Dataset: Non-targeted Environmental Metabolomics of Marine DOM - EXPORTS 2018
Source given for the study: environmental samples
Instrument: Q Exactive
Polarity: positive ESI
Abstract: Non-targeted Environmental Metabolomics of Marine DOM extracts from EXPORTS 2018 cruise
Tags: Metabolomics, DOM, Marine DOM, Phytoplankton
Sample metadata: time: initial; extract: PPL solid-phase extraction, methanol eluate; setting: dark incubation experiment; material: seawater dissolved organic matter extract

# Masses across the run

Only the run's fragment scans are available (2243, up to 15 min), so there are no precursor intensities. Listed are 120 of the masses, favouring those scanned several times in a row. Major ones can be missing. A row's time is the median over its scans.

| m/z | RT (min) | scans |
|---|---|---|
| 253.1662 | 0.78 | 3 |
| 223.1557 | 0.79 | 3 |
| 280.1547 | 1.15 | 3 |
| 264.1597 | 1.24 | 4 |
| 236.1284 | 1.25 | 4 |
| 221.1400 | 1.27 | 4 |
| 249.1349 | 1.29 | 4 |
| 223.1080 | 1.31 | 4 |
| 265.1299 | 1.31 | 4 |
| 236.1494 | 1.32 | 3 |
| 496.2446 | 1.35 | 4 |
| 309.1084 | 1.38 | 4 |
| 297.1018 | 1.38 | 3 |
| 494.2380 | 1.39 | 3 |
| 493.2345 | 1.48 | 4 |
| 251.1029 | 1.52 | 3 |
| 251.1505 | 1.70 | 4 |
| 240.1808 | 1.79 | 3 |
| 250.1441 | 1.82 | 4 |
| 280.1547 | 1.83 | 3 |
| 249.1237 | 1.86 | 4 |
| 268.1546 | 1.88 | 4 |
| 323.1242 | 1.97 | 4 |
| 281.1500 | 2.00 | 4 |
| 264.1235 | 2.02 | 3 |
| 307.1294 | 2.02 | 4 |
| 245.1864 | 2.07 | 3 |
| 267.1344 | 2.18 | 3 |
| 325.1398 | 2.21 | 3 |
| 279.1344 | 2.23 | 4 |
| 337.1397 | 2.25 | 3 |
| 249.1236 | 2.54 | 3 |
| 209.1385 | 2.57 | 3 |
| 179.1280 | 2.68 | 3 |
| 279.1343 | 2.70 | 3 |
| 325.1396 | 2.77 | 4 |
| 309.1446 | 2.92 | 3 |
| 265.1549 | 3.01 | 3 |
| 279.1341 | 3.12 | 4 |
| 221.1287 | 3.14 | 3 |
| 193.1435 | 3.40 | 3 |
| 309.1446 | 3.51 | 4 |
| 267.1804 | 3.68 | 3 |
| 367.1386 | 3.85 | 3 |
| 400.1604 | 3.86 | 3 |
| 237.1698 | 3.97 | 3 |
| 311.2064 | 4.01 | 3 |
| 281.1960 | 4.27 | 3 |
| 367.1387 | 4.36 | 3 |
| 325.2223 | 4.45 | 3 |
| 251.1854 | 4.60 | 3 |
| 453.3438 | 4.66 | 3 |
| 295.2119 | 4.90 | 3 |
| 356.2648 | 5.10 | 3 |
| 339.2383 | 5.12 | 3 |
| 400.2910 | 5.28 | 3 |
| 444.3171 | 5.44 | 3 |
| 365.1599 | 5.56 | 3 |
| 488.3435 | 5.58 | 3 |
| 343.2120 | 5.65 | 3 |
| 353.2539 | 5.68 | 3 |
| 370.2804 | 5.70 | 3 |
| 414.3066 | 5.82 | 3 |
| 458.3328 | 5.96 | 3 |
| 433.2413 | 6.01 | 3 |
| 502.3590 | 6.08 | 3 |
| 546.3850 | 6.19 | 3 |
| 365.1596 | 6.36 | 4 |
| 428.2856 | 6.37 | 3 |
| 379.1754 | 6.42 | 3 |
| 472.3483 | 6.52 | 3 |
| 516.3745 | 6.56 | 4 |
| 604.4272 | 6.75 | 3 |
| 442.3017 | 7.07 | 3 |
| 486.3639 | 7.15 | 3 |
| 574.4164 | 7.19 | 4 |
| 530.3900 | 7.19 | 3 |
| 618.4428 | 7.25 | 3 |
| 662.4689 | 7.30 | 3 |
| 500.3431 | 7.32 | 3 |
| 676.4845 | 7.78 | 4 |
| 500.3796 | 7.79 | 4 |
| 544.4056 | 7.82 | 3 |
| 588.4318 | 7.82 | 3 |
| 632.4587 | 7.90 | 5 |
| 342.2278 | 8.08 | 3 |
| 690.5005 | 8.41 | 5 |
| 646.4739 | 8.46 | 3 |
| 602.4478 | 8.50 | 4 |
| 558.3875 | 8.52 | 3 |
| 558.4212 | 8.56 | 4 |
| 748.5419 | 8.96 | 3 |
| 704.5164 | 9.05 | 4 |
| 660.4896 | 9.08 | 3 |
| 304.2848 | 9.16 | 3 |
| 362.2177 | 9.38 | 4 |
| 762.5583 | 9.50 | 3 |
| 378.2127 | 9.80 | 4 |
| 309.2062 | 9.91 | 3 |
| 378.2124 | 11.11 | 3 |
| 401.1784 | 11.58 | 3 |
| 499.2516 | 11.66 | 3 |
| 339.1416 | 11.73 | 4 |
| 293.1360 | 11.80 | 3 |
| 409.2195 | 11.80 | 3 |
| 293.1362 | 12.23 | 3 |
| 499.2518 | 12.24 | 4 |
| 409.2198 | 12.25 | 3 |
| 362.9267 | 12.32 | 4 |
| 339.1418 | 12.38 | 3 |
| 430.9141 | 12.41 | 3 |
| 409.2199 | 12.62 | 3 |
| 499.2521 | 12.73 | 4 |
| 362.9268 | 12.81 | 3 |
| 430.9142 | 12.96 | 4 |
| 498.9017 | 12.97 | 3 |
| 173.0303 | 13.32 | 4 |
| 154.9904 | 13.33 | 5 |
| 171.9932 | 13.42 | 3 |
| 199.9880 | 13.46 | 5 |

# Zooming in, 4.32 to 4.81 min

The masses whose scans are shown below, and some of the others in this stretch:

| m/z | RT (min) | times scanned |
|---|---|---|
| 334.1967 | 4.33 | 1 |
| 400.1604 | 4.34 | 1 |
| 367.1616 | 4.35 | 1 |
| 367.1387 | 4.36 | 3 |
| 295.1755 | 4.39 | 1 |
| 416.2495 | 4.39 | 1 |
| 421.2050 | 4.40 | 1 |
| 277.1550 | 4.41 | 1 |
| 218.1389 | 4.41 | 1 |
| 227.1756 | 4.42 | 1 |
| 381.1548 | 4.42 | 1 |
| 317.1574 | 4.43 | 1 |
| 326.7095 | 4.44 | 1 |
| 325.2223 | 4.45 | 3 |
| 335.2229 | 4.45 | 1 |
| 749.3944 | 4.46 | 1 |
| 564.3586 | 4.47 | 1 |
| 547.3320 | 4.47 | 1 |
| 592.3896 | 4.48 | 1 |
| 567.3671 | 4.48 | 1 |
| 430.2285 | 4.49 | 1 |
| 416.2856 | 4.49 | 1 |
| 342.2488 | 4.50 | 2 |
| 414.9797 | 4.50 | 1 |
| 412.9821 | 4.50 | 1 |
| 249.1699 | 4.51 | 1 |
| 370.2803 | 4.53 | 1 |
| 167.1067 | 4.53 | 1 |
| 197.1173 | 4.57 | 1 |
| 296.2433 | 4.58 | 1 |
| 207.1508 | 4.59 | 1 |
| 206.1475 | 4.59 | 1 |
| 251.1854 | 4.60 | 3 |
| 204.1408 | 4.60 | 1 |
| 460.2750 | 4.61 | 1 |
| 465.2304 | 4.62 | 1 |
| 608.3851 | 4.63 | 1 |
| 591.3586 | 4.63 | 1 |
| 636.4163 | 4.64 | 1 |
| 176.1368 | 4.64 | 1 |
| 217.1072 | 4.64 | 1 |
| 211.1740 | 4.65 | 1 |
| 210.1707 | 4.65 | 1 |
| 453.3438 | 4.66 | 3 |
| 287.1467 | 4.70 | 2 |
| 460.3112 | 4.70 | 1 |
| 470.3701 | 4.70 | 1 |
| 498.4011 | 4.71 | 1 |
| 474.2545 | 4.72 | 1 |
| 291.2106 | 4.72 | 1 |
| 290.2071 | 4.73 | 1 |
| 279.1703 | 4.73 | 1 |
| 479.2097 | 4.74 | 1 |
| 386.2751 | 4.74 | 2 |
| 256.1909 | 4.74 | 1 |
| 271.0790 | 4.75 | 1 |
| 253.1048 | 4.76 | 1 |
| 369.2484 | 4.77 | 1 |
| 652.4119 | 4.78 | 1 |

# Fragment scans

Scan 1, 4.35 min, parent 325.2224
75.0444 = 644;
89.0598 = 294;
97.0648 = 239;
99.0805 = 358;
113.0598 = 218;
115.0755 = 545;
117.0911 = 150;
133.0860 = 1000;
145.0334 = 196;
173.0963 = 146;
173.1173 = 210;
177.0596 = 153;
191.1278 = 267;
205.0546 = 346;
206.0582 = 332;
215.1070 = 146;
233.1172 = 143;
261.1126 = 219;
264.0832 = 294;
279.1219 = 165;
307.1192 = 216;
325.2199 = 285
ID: Ion C15H33O7+, likely [M+H]+ of C15H32O7; structure open.
Peaks:
  325.2199 precursor
  191.1278 C9H19O4+
  173.1173 C9H17O3+
  173.0963 C12H13O+
  133.0860 C6H13O3+
  117.0911 C6H13O2+
  115.0755 C6H11O2+
  113.0598 C6H9O2+
  99.0805 C6H11O+
  97.0648 C6H9O+
  89.0598 C4H9O2+
  75.0444 C3H7O2+

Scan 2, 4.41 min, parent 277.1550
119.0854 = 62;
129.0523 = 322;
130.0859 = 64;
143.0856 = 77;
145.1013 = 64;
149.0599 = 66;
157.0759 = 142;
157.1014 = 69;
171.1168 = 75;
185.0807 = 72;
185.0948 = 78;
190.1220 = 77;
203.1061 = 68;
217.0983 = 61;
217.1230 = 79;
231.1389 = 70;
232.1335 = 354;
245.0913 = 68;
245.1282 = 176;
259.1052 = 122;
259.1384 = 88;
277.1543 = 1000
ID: Best ion formula, uncertain: C15H21N2O3+. This scan alone may not settle the call.
Peaks:
  277.1543 precursor
  245.1282 C14H17N2O2+ loss of CH4O
  232.1335 C14H18NO2+ loss of CH3NO
  217.1230 C14H17O2+ loss of CH4N2O
  203.1061 C13H15O2+ loss of C2H6N2O
  190.1220 C12H16NO+ loss of C3H5NO2
  171.1168 C13H15+
  157.1014 C12H13+
  157.0759 C10H9N2+
  149.0599 C9H9O2+
  145.1013 C11H13+
  143.0856 C11H11+
  130.0859 C6H12NO2+
  119.0854 C9H11+

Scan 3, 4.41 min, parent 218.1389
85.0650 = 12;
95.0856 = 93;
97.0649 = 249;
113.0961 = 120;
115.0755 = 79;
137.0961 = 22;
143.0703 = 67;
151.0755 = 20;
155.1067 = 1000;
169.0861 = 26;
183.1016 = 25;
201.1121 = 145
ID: Composition C10H20NO4+; not identified further.
Peaks:
  201.1121 C10H17O4+ loss of NH3
  155.1067 C9H15O2+ loss of CH5NO2
  143.0703 C7H11O3+ loss of C3H9NO
  115.0755 C6H11O2+
  113.0961 C7H13O+
  97.0649 C6H9O+
  95.0856 C7H11+

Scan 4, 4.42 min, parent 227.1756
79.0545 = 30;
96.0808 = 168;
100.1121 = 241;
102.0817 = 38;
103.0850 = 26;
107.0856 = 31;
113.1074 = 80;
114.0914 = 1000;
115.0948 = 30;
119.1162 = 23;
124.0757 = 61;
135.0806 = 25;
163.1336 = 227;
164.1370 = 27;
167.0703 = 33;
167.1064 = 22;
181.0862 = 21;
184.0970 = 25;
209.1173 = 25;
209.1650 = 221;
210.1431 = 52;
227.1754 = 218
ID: Composition C12H23N2O2+; not identified further.
Peaks:
  227.1754 precursor
  209.1650 C12H21N2O+ loss of H2O
  124.0757 C7H10NO+
  114.0914 C6H12NO+
  113.1074 C6H13N2+
  100.1121 C6H14N+
  96.0808 C6H10N+

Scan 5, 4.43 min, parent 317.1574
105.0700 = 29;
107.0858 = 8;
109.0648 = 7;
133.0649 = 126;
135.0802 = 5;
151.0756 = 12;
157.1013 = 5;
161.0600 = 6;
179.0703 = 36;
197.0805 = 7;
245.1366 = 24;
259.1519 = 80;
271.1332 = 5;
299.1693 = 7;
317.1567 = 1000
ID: Ion C13H26NaO7+, likely [M+Na]+ of C13H26O7; structure open. This ion alone may not settle the call.
Peaks:
  317.1567 precursor
  259.1519 C11H24NaO5+ loss of C2H2O2
  245.1366 C10H22NaO5+ loss of C3H4O2
  197.0805 C10H13O4+
  179.0703 C10H11O3+
  161.0600 C10H9O2+
  157.1013 C12H13+
  151.0756 C9H11O2+
  133.0649 C9H9O+
  109.0648 C7H9O+
  107.0858 C8H11+
  105.0700 C8H9+

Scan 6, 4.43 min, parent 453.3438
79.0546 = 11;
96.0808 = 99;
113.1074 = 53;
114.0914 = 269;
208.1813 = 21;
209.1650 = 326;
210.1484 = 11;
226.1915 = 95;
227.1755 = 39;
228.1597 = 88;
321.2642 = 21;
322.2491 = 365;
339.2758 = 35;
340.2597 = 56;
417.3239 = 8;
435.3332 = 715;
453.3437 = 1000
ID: Composition C24H45N4O4+; not identified further. Class: Lactams.
Peaks:
  453.3437 precursor
  435.3332 C24H43N4O3+ loss of H2O
  340.2597 C18H34N3O3+
  339.2758 C18H35N4O2+
  322.2491 C18H32N3O2+
  228.1597 C12H22NO3+
  227.1755 C12H23N2O2+
  226.1915 C12H24N3O+
  209.1650 C12H21N2O+
  114.0914 C6H12NO+
  113.1074 C6H13N2+
  96.0808 C6H10N+

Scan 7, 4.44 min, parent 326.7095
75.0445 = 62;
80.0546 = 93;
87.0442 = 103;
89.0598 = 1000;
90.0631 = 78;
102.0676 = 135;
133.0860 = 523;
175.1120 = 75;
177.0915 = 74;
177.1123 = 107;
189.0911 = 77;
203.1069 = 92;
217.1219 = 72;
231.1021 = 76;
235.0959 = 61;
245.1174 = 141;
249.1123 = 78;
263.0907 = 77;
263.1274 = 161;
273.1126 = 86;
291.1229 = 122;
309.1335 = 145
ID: Small ions: 89.0598 C4H9O2+, 87.0442 C4H7O2+, 75.0445 C3H7O2+.

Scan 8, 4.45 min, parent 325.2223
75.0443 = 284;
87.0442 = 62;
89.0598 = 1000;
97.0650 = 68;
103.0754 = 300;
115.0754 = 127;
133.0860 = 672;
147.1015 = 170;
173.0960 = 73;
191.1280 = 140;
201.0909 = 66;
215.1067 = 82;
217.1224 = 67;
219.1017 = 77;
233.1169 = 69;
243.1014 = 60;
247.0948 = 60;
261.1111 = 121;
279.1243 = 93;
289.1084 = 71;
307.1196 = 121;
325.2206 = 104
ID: Ion C15H33O7+, likely [M+H]+ of C15H32O7; structure open.
Peaks:
  325.2206 precursor
  191.1280 C9H19O4+
  173.0960 C12H13O+
  147.1015 C7H15O3+
  133.0860 C6H13O3+
  115.0754 C6H11O2+
  103.0754 C5H11O2+
  97.0650 C6H9O+
  89.0598 C4H9O2+
  87.0442 C4H7O2+
  75.0443 C3H7O2+

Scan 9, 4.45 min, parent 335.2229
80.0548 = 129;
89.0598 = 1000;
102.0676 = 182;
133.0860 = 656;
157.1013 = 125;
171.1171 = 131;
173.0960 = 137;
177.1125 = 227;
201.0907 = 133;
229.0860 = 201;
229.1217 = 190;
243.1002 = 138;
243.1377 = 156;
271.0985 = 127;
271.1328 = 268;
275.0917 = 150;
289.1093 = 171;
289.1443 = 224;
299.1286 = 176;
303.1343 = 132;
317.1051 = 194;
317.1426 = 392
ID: Ion C20H31O4+, likely [M+H]+ of C20H30O4; structure open.

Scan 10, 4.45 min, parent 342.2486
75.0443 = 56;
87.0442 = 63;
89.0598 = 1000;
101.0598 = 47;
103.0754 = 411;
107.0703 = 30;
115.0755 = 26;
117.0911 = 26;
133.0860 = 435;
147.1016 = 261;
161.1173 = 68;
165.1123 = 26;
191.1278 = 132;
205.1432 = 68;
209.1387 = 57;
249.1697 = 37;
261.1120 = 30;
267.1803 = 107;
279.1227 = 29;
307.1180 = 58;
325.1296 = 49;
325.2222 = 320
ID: Elutes with scan 1, and together they fit one molecule, C15H32O7, as [M+H]+ there and [M+NH4]+ here. That would make the ion C15H36NO7+.
Peaks:
  325.2222 C15H33O7+ loss of NH3
  267.1803 C12H27O6+ loss of C3H9NO
  209.1387 C9H21O5+
  161.1173 C8H17O3+
  147.1016 C7H15O3+
  133.0860 C6H13O3+
  103.0754 C5H11O2+
  101.0598 C5H9O2+
  89.0598 C4H9O2+
  87.0442 C4H7O2+
  75.0443 C3H7O2+

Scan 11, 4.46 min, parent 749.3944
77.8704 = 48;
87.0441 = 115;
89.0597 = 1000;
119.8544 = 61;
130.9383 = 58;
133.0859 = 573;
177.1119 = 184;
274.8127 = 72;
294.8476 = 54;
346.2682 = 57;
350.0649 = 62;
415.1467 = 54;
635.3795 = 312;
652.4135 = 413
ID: Small ions: 133.0859 C6H13O3+, 89.0597 C4H9O2+, 87.0441 C4H7O2+.

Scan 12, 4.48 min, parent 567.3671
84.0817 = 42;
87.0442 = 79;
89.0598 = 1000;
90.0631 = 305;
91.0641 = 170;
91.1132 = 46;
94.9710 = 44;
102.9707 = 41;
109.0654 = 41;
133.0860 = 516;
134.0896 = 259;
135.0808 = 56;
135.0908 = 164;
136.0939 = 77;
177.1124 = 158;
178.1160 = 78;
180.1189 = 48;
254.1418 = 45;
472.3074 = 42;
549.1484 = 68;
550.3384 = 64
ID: Small ions: 135.0808 C9H11O+, 133.0860 C6H13O3+, 89.0598 C4H9O2+, 87.0442 C4H7O2+.

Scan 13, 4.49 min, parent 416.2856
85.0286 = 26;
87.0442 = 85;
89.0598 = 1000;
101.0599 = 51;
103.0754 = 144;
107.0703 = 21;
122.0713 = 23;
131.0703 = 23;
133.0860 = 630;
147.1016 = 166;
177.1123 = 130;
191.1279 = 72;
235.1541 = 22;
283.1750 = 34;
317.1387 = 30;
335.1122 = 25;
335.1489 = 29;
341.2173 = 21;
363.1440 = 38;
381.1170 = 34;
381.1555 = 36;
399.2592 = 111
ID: Ion C18H42NO9+, likely [M+NH4]+ of C18H38O9; structure open. Class: Organooxygen compounds.
Chance of each structure for C18H38O9 [M+NH4]+:
  CC(O)COC(C)COCCOCCOCCOCCOCCOCCO (in silico) 0.13
  COCCOCCOCCOCCOCCOCCOCCOCCCO 0.05
  COCCOCCOCCOCCOCCOCCOCCOCCOC 0.05
  CC(CO)OCC(C)OCCOCCOCCOCCOCCOCCO (in silico) 0.03
  other 0.74
Peaks:
  399.2592 C18H39O9+ loss of NH3
  191.1279 C9H19O4+
  177.1123 C8H17O4+
  147.1016 C7H15O3+
  133.0860 C6H13O3+
  103.0754 C5H11O2+
  101.0599 C5H9O2+
  89.0598 C4H9O2+
  87.0442 C4H7O2+

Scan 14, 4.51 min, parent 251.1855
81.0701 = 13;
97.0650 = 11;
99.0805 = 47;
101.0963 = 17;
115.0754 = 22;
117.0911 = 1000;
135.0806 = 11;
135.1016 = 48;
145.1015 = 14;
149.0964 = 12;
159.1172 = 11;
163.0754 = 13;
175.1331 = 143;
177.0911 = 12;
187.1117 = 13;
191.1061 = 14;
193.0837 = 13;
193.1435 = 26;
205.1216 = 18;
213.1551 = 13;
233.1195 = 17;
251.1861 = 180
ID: Ion C12H27O5+, likely [M+H]+ of C12H26O5; structure open. Class: Organooxygen compounds.
Chance of each structure for C12H26O5 [M+H]+:
  CC(O)COCC(C)OC(C)COCC(C)O 0.29
  Tetrapropylene glycol, CC(O)COC(C)COC(C)COC(C)CO 0.18
  CC(O)COC(C)COCC(C)OCC(C)O 0.17
  1-[2-[2-(2-hydroxypropoxy)propoxy]propoxy]propan-2-ol, CC(O)COCC(C)OCC(C)OCC(C)O 0.09
  3-[3-[3-(3-hydroxypropoxy)propoxy]propoxy]propan-1-ol, OCCCOCCCOCCCOCCCO 0.09
  other 0.18
Peaks:
  251.1861 precursor
  175.1331 C9H19O3+ loss of C3H8O2
  135.1016 C6H15O3+
  117.0911 C6H13O2+
  99.0805 C6H11O+

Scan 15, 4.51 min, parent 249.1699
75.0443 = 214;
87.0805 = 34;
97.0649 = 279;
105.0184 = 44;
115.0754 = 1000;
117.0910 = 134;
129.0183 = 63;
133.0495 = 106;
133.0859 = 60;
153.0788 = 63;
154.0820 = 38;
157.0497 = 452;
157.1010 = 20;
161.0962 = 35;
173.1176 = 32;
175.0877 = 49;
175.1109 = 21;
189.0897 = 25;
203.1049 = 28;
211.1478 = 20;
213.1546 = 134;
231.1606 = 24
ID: Ion C12H25O5+, likely [M+H]+ of C12H24O5; structure open.
Peaks:
  133.0859 C6H13O3+
  133.0495 C5H9O4+
  117.0910 C6H13O2+
  115.0754 C6H11O2+
  105.0184 C3H5O4+
  97.0649 C6H9O+
  75.0443 C3H7O2+

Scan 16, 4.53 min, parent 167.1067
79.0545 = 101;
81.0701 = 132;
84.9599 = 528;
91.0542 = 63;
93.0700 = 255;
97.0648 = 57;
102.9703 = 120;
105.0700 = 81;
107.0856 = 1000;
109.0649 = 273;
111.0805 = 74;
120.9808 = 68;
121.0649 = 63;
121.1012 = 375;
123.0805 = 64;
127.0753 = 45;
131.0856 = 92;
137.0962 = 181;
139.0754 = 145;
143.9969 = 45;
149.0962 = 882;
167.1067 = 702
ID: Composition C10H15O2+; not identified further.
Peaks:
  167.1067 precursor
  149.0962 C10H13O+ loss of H2O
  139.0754 C8H11O2+ loss of C2H4
  137.0962 C9H13O+ loss of CH2O
  131.0856 C10H11+ loss of 2 H2O
  127.0753 C7H11O2+ loss of C3H4
  123.0805 C8H11O+ loss of C2H4O
  121.1012 C9H13+ loss of CH2O2
  121.0649 C8H9O+ loss of C2H6O
  111.0805 C7H11O+ loss of C3H4O
  109.0649 C7H9O+ loss of C3H6O
  107.0856 C8H11+ loss of C2H4O2
  105.0700 C8H9+ loss of C2H6O2
  97.0648 C6H9O+ loss of C4H6O
  93.0700 C7H9+ loss of C3H6O2
  91.0542 C7H7+ loss of C3H8O2
  81.0701 C6H9+ loss of C4H6O2
  79.0545 C6H7+ loss of C4H8O2

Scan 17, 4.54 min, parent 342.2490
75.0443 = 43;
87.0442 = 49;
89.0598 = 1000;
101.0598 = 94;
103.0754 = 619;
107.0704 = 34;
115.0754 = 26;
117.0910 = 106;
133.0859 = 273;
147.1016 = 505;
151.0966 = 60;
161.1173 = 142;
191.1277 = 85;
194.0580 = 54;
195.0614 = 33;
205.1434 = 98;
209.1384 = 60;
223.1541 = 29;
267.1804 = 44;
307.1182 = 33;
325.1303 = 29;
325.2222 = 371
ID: Elutes with scan 1, and the two masses fit one molecule, C15H32O7, as [M+H]+ there and [M+NH4]+ here. The ion is then C15H36NO7+.
Peaks:
  325.2222 C15H33O7+ loss of NH3
  267.1804 C12H27O6+ loss of C3H9NO
  209.1384 C9H21O5+
  161.1173 C8H17O3+
  151.0966 C6H15O4+
  147.1016 C7H15O3+
  133.0859 C6H13O3+
  117.0910 C6H13O2+
  103.0754 C5H11O2+
  101.0598 C5H9O2+
  89.0598 C4H9O2+
  87.0442 C4H7O2+
  75.0443 C3H7O2+

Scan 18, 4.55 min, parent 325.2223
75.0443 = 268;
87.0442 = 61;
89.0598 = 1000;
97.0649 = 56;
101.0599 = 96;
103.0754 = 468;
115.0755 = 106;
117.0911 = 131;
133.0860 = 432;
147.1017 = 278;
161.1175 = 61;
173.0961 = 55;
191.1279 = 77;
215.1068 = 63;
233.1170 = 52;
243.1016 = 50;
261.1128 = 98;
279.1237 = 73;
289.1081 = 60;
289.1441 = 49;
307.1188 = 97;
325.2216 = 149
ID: Ion C15H33O7+, likely [M+H]+ of C15H32O7; structure open.
Peaks:
  325.2216 precursor
  191.1279 C9H19O4+
  173.0961 C12H13O+
  161.1175 C8H17O3+
  147.1017 C7H15O3+
  133.0860 C6H13O3+
  117.0911 C6H13O2+
  115.0755 C6H11O2+
  103.0754 C5H11O2+
  101.0599 C5H9O2+
  97.0649 C6H9O+
  89.0598 C4H9O2+
  87.0442 C4H7O2+
  75.0443 C3H7O2+

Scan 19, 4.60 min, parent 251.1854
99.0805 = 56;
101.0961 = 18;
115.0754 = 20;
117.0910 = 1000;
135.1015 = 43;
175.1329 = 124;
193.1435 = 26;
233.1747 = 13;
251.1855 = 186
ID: Composition C12H27O5+; not identified further. Class: Organooxygen compounds.
Peaks:
  251.1855 precursor
  175.1329 C9H19O3+ loss of C3H8O2
  135.1015 C6H15O3+
  117.0910 C6H13O2+
  99.0805 C6H11O+

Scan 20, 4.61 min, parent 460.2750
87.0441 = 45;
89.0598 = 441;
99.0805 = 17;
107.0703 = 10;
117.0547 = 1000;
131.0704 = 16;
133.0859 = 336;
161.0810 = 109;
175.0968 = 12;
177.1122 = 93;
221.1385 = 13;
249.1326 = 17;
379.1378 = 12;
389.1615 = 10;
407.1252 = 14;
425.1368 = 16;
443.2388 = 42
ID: [M+NH4]+ of C19H38O11, probably COC(=O)COCCOCCOCCOCCOCCOCCOCCOCCO. Class: Carboxylic acids and derivatives.
Chance of each structure for C19H38O11 [M+NH4]+:
  COC(=O)COCCOCCOCCOCCOCCOCCOCCOCCO 0.74
  O=C(O)CCOCCOCCOCCOCCOCCOCCOCCOCCO 0.05
  other 0.21
Peaks:
  177.1122 C8H17O4+ (piece *CCOCCOCCOCCO)
  161.0810 C7H13O4+
  133.0859 C6H13O3+ (piece *CCOCCOCCO)
  117.0547 C5H9O3+
  89.0598 C4H9O2+ (piece *CCOCCO)
  87.0441 C4H7O2+

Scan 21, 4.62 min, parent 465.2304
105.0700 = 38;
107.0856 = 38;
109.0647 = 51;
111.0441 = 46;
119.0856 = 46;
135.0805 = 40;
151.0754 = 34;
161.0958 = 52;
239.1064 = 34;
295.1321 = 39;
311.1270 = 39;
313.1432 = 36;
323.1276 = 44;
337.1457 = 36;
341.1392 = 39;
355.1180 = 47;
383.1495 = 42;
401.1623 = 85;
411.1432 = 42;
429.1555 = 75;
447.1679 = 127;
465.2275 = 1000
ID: Elutes with scan 20, and together they fit one molecule, C19H38O11, as [M+NH4]+ there and [M+Na]+ here. From this scan alone: Small ions: 161.0958 C11H13O+, 135.0805 C9H11O+, 119.0856 C9H11+, 111.0441 C6H7O2+, 109.0647 C7H9O+, 107.0856 C8H11+, 105.0700 C8H9+.

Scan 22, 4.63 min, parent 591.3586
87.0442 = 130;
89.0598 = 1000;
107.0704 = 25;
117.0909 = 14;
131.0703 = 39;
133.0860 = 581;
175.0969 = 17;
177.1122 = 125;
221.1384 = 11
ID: HO-PEG13-OH, C26H54O14, [M+H]+, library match (level 2). SMILES OCCOCCOCCOCCOCCOCCOCCOCCOCCOCCOCCOCCOCCO.
Peaks:
  221.1384 C10H21O5+ (piece *CCOCCOCCOCCOCCO)
  177.1122 C8H17O4+ (piece *CCOCCOCCOCCO)
  175.0969 C8H15O4+
  133.0860 C6H13O3+ (piece *CCOCCOCCO)
  131.0703 C6H11O3+
  117.0909 C6H13O2+
  89.0598 C4H9O2+ (piece *CCOCCO)
  87.0442 C4H7O2+

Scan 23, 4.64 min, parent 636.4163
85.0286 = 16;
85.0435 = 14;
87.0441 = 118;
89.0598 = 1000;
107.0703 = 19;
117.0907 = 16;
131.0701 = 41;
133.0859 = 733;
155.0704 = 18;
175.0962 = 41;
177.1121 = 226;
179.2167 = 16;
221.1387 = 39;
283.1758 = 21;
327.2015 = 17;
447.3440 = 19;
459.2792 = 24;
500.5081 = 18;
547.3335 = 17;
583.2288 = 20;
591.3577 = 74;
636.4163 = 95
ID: Ion C28H62NO14+, likely [M+NH4]+ of C28H58O14; structure open. Class: Organooxygen compounds.
Chance of each structure for C28H58O14 [M+NH4]+:
  CCOCCOCCOCCOCCOCCOCCOCCOCCOCCOCCOCCOCCOCCO 0.19
  OCCOCCOCCOCCOCCOCCOCCCCOCCOCCOCCOCCOCCOCCO (in silico) 0.13
  other 0.68
Peaks:
  636.4163 precursor
  591.3577 C26H55O14+ loss of C2H7N
  177.1121 C8H17O4+
  175.0962 C8H15O4+
  133.0859 C6H13O3+
  131.0701 C6H11O3+
  89.0598 C4H9O2+
  87.0441 C4H7O2+

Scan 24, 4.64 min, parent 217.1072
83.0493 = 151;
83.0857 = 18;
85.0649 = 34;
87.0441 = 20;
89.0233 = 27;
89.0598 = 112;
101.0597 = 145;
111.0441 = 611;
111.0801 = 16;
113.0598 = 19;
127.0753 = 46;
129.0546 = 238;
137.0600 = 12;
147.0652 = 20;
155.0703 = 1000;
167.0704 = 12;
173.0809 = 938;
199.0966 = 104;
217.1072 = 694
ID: Composition C10H17O5+; not identified further.
Peaks:
  217.1072 precursor
  199.0966 C10H15O4+ loss of H2O
  173.0809 C8H13O4+ loss of C2H4O
  155.0703 C8H11O3+ loss of C2H6O2
  129.0546 C6H9O3+ loss of C4H8O2
  127.0753 C7H11O2+ loss of C3H6O3
  111.0441 C6H7O2+
  101.0597 C5H9O2+
  89.0598 C4H9O2+
  83.0493 C5H7O+

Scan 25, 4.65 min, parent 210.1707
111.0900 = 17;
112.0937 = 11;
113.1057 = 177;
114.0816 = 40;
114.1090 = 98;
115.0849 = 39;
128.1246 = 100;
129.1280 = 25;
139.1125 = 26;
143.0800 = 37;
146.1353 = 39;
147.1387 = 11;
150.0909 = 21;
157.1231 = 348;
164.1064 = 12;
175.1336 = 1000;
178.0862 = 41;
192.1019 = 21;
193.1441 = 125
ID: Losses from the precursor: NH3 to 193.1441, H2O + NH3 to 175.1336.

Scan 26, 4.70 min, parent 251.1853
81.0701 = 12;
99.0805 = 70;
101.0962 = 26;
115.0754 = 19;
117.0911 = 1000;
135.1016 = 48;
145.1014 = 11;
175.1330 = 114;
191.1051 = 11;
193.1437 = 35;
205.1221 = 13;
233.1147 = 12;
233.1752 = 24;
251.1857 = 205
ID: Ion C12H27O5+, likely [M+H]+ of C12H26O5; structure open. Class: Organooxygen compounds.
Chance of each structure for C12H26O5 [M+H]+:
  CC(O)COCC(C)OC(C)COCC(C)O 0.29
  Tetrapropylene glycol, CC(O)COC(C)COC(C)COC(C)CO 0.18
  CC(O)COC(C)COCC(C)OCC(C)O 0.17
  1-[2-[2-(2-hydroxypropoxy)propoxy]propoxy]propan-2-ol, CC(O)COCC(C)OCC(C)OCC(C)O 0.09
  3-[3-[3-(3-hydroxypropoxy)propoxy]propoxy]propan-1-ol, OCCCOCCCOCCCOCCCO 0.09
  other 0.18
Peaks:
  251.1857 precursor
  175.1330 C9H19O3+ loss of C3H8O2
  135.1016 C6H15O3+
  117.0911 C6H13O2+
  99.0805 C6H11O+

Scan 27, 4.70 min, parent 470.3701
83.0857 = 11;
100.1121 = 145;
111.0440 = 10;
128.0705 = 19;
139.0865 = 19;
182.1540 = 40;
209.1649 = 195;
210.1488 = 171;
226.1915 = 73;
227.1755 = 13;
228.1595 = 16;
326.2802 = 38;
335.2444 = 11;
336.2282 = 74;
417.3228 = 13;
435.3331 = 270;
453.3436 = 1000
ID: Tentatively O=C1CCCCC(=O)NCCCCCCNC(=O)CCCCC(=O)NCCCCCCN1 (C24H44N4O4, [M+NH4]+).
Chance of each structure for C24H44N4O4 [M+NH4]+:
  O=C1CCCCC(=O)NCCCCCCNC(=O)CCCCC(=O)NCCCCCCN1 0.68
  other 0.32
Peaks:
  453.3436 C24H45N4O4+ loss of NH3
  435.3331 C24H43N4O3+ loss of H2O + NH3
  226.1915 C12H24N3O+
  210.1488 C12H20NO2+
  209.1649 C12H21N2O+
  100.1121 C6H14N+

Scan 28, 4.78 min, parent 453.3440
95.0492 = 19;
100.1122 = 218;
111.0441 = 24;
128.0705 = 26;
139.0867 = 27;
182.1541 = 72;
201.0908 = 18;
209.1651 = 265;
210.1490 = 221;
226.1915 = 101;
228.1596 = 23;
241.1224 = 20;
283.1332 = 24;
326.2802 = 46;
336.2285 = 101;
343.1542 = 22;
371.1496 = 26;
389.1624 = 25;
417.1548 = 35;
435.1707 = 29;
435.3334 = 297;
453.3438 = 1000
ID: Elutes with scan 27, and the two masses fit one molecule, C24H44N4O4, as [M+NH4]+ there and [M+H]+ here. The ion is then C24H45N4O4+.
Peaks:
  453.3438 precursor
  435.3334 C24H43N4O3+ loss of H2O
  336.2285 C18H30N3O3+
  326.2802 C18H36N3O2+
  241.1224 C16H17O2+
  228.1596 C12H22NO3+
  226.1915 C12H24N3O+
  210.1490 C12H20NO2+
  209.1651 C12H21N2O+
  201.0908 C13H13O2+
  182.1541 C11H20NO+
  139.0867 C7H11N2O+
  128.0705 C6H10NO2+
  111.0441 C6H7O2+
  100.1122 C6H14N+
  95.0492 C6H7O+

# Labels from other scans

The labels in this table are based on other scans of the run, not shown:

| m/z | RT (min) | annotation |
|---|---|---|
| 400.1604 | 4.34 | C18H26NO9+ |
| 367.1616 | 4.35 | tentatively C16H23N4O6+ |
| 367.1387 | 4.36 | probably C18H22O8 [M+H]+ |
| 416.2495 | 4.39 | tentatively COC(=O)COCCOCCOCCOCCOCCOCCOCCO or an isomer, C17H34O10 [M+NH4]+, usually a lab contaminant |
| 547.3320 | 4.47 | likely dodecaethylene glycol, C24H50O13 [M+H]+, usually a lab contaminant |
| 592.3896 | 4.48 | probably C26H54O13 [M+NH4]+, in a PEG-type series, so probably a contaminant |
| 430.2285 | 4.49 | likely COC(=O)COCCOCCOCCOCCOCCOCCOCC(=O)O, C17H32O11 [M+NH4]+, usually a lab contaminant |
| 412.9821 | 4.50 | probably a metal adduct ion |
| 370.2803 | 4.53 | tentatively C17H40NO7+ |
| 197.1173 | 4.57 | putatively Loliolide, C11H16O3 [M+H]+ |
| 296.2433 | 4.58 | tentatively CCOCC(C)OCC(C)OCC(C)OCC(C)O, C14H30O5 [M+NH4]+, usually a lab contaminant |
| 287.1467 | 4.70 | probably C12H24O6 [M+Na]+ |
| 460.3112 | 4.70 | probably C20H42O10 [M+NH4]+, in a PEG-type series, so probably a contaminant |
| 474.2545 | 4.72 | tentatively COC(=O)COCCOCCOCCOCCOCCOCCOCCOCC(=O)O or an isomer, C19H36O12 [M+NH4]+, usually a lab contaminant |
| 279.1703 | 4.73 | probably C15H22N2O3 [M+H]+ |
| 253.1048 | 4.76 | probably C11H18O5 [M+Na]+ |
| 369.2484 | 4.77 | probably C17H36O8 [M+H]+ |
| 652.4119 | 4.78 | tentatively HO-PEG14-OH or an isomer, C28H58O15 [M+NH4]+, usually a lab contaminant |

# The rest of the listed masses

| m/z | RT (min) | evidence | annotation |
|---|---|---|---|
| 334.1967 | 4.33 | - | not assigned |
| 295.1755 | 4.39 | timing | probably [M+H]+ of the molecule that gives 317.1574 (C13H26O7) |
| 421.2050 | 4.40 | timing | probably [M+Na]+ of the molecule that gives 416.2495 (tentatively COC(=O)COCCOCCOCCOCCOCCOCCOCCO or an isomer), usually a lab contaminant |
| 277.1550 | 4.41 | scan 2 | tentatively C15H21N2O3+ |
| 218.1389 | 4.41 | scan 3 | C10H20NO4+ |
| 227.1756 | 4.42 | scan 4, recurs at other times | C12H23N2O2+ (perhaps background, or a peak's tail) |
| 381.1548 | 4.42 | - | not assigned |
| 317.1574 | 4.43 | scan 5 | probably C13H26O7 [M+Na]+ |
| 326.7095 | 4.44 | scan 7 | not assigned |
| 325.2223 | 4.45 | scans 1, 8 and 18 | probably C15H32O7 [M+H]+ |
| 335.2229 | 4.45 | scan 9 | probably C20H30O4 [M+H]+ |
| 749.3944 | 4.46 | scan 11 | not assigned |
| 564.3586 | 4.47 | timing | probably [M+NH4]+ of the molecule that gives 547.3320 (likely dodecaethylene glycol), usually a lab contaminant |
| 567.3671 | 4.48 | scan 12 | not assigned |
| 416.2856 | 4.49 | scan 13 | probably C18H38O9 [M+NH4]+, in a PEG-type series, so probably a contaminant |
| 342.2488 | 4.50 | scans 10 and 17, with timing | probably [M+NH4]+ of the molecule that gives 325.2223 (C15H32O7) |
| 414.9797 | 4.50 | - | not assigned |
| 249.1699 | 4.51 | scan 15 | probably C12H24O5 [M+H]+ |
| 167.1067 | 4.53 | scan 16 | C10H15O2+ |
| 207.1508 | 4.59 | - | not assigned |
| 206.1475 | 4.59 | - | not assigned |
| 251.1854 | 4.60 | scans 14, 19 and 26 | probably C12H26O5 [M+H]+ |
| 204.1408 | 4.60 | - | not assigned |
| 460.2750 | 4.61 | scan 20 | likely COC(=O)COCCOCCOCCOCCOCCOCCOCCOCCO, C19H38O11 [M+NH4]+, usually a lab contaminant |
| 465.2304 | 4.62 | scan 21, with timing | probably [M+Na]+ of the molecule that gives 460.2750 (likely COC(=O)COCCOCCOCCOCCOCCOCCOCCOCCO), usually a lab contaminant |
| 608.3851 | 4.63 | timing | probably [M+NH4]+ of the molecule that gives 591.3586 (putatively HO-PEG13-OH), usually a lab contaminant |
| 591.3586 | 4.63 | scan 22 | putatively HO-PEG13-OH, C26H54O14 [M+H]+, usually a lab contaminant |
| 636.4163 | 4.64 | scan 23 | probably C28H58O14 [M+NH4]+, in a PEG-type series, so probably a contaminant |
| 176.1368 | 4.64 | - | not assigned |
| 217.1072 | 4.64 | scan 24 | C10H17O5+ |
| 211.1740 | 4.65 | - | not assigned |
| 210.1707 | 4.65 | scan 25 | not assigned |
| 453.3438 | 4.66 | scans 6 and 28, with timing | probably [M+H]+ of the molecule that gives 470.3701 (tentatively O=C1CCCCC(=O)NCCCCCCNC(=O)CCCCC(=O)NCCCCCCN1), usually a lab contaminant |
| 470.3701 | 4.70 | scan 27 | tentatively O=C1CCCCC(=O)NCCCCCCNC(=O)CCCCC(=O)NCCCCCCN1, C24H44N4O4 [M+NH4]+, usually a lab contaminant |
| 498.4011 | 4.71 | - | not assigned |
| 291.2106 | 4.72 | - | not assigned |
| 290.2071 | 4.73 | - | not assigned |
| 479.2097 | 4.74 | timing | probably [M+Na]+ of the molecule that gives 474.2545 (tentatively COC(=O)COCCOCCOCCOCCOCCOCCOCCOCC(=O)O or an isomer), usually a lab contaminant |
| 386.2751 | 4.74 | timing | probably [M+NH4]+ of the molecule that gives 369.2484 (C17H36O8) |
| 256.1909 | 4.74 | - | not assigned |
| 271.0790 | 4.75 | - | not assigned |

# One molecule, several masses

- At 4.39 min, 2 masses probably come from one molecule, tentatively COC(=O)COCCOCCOCCOCCOCCOCCOCCO or an isomer (C17H34O10), usually a lab contaminant: 416.2495 [M+NH4]+ and 421.2050 [M+Na]+.
- At 4.43 min, 2 masses probably come from one molecule, C13H26O7: 317.1574 [M+Na]+ and 295.1755 [M+H]+.
- At 4.45 min, 2 masses probably come from one molecule, C15H32O7: 325.2223 [M+H]+ and 342.2488 [M+NH4]+.
- At 4.47 min, 2 masses probably come from one molecule, likely dodecaethylene glycol (C24H50O13), usually a lab contaminant: 547.3320 [M+H]+ and 564.3586 [M+NH4]+.
- At 4.61 min, 2 masses probably come from one molecule, likely COC(=O)COCCOCCOCCOCCOCCOCCOCCOCCO (C19H38O11), usually a lab contaminant: 460.2750 [M+NH4]+ and 465.2304 [M+Na]+.
- At 4.63 min, 2 masses probably come from one molecule, putatively HO-PEG13-OH (C26H54O14), usually a lab contaminant: 591.3586 [M+H]+ and 608.3851 [M+NH4]+.
- At 4.70 min, 2 masses probably come from one molecule, tentatively O=C1CCCCC(=O)NCCCCCCNC(=O)CCCCC(=O)NCCCCCCN1 (C24H44N4O4), usually a lab contaminant: 470.3701 [M+NH4]+ and 453.3438 [M+H]+.
- At 4.72 min, 2 masses probably come from one molecule, tentatively COC(=O)COCCOCCOCCOCCOCCOCCOCCOCC(=O)O or an isomer (C19H36O12), usually a lab contaminant: 474.2545 [M+NH4]+ and 479.2097 [M+Na]+.
- At 4.77 min, 2 masses probably come from one molecule, C17H36O8: 369.2484 [M+H]+ and 386.2751 [M+NH4]+.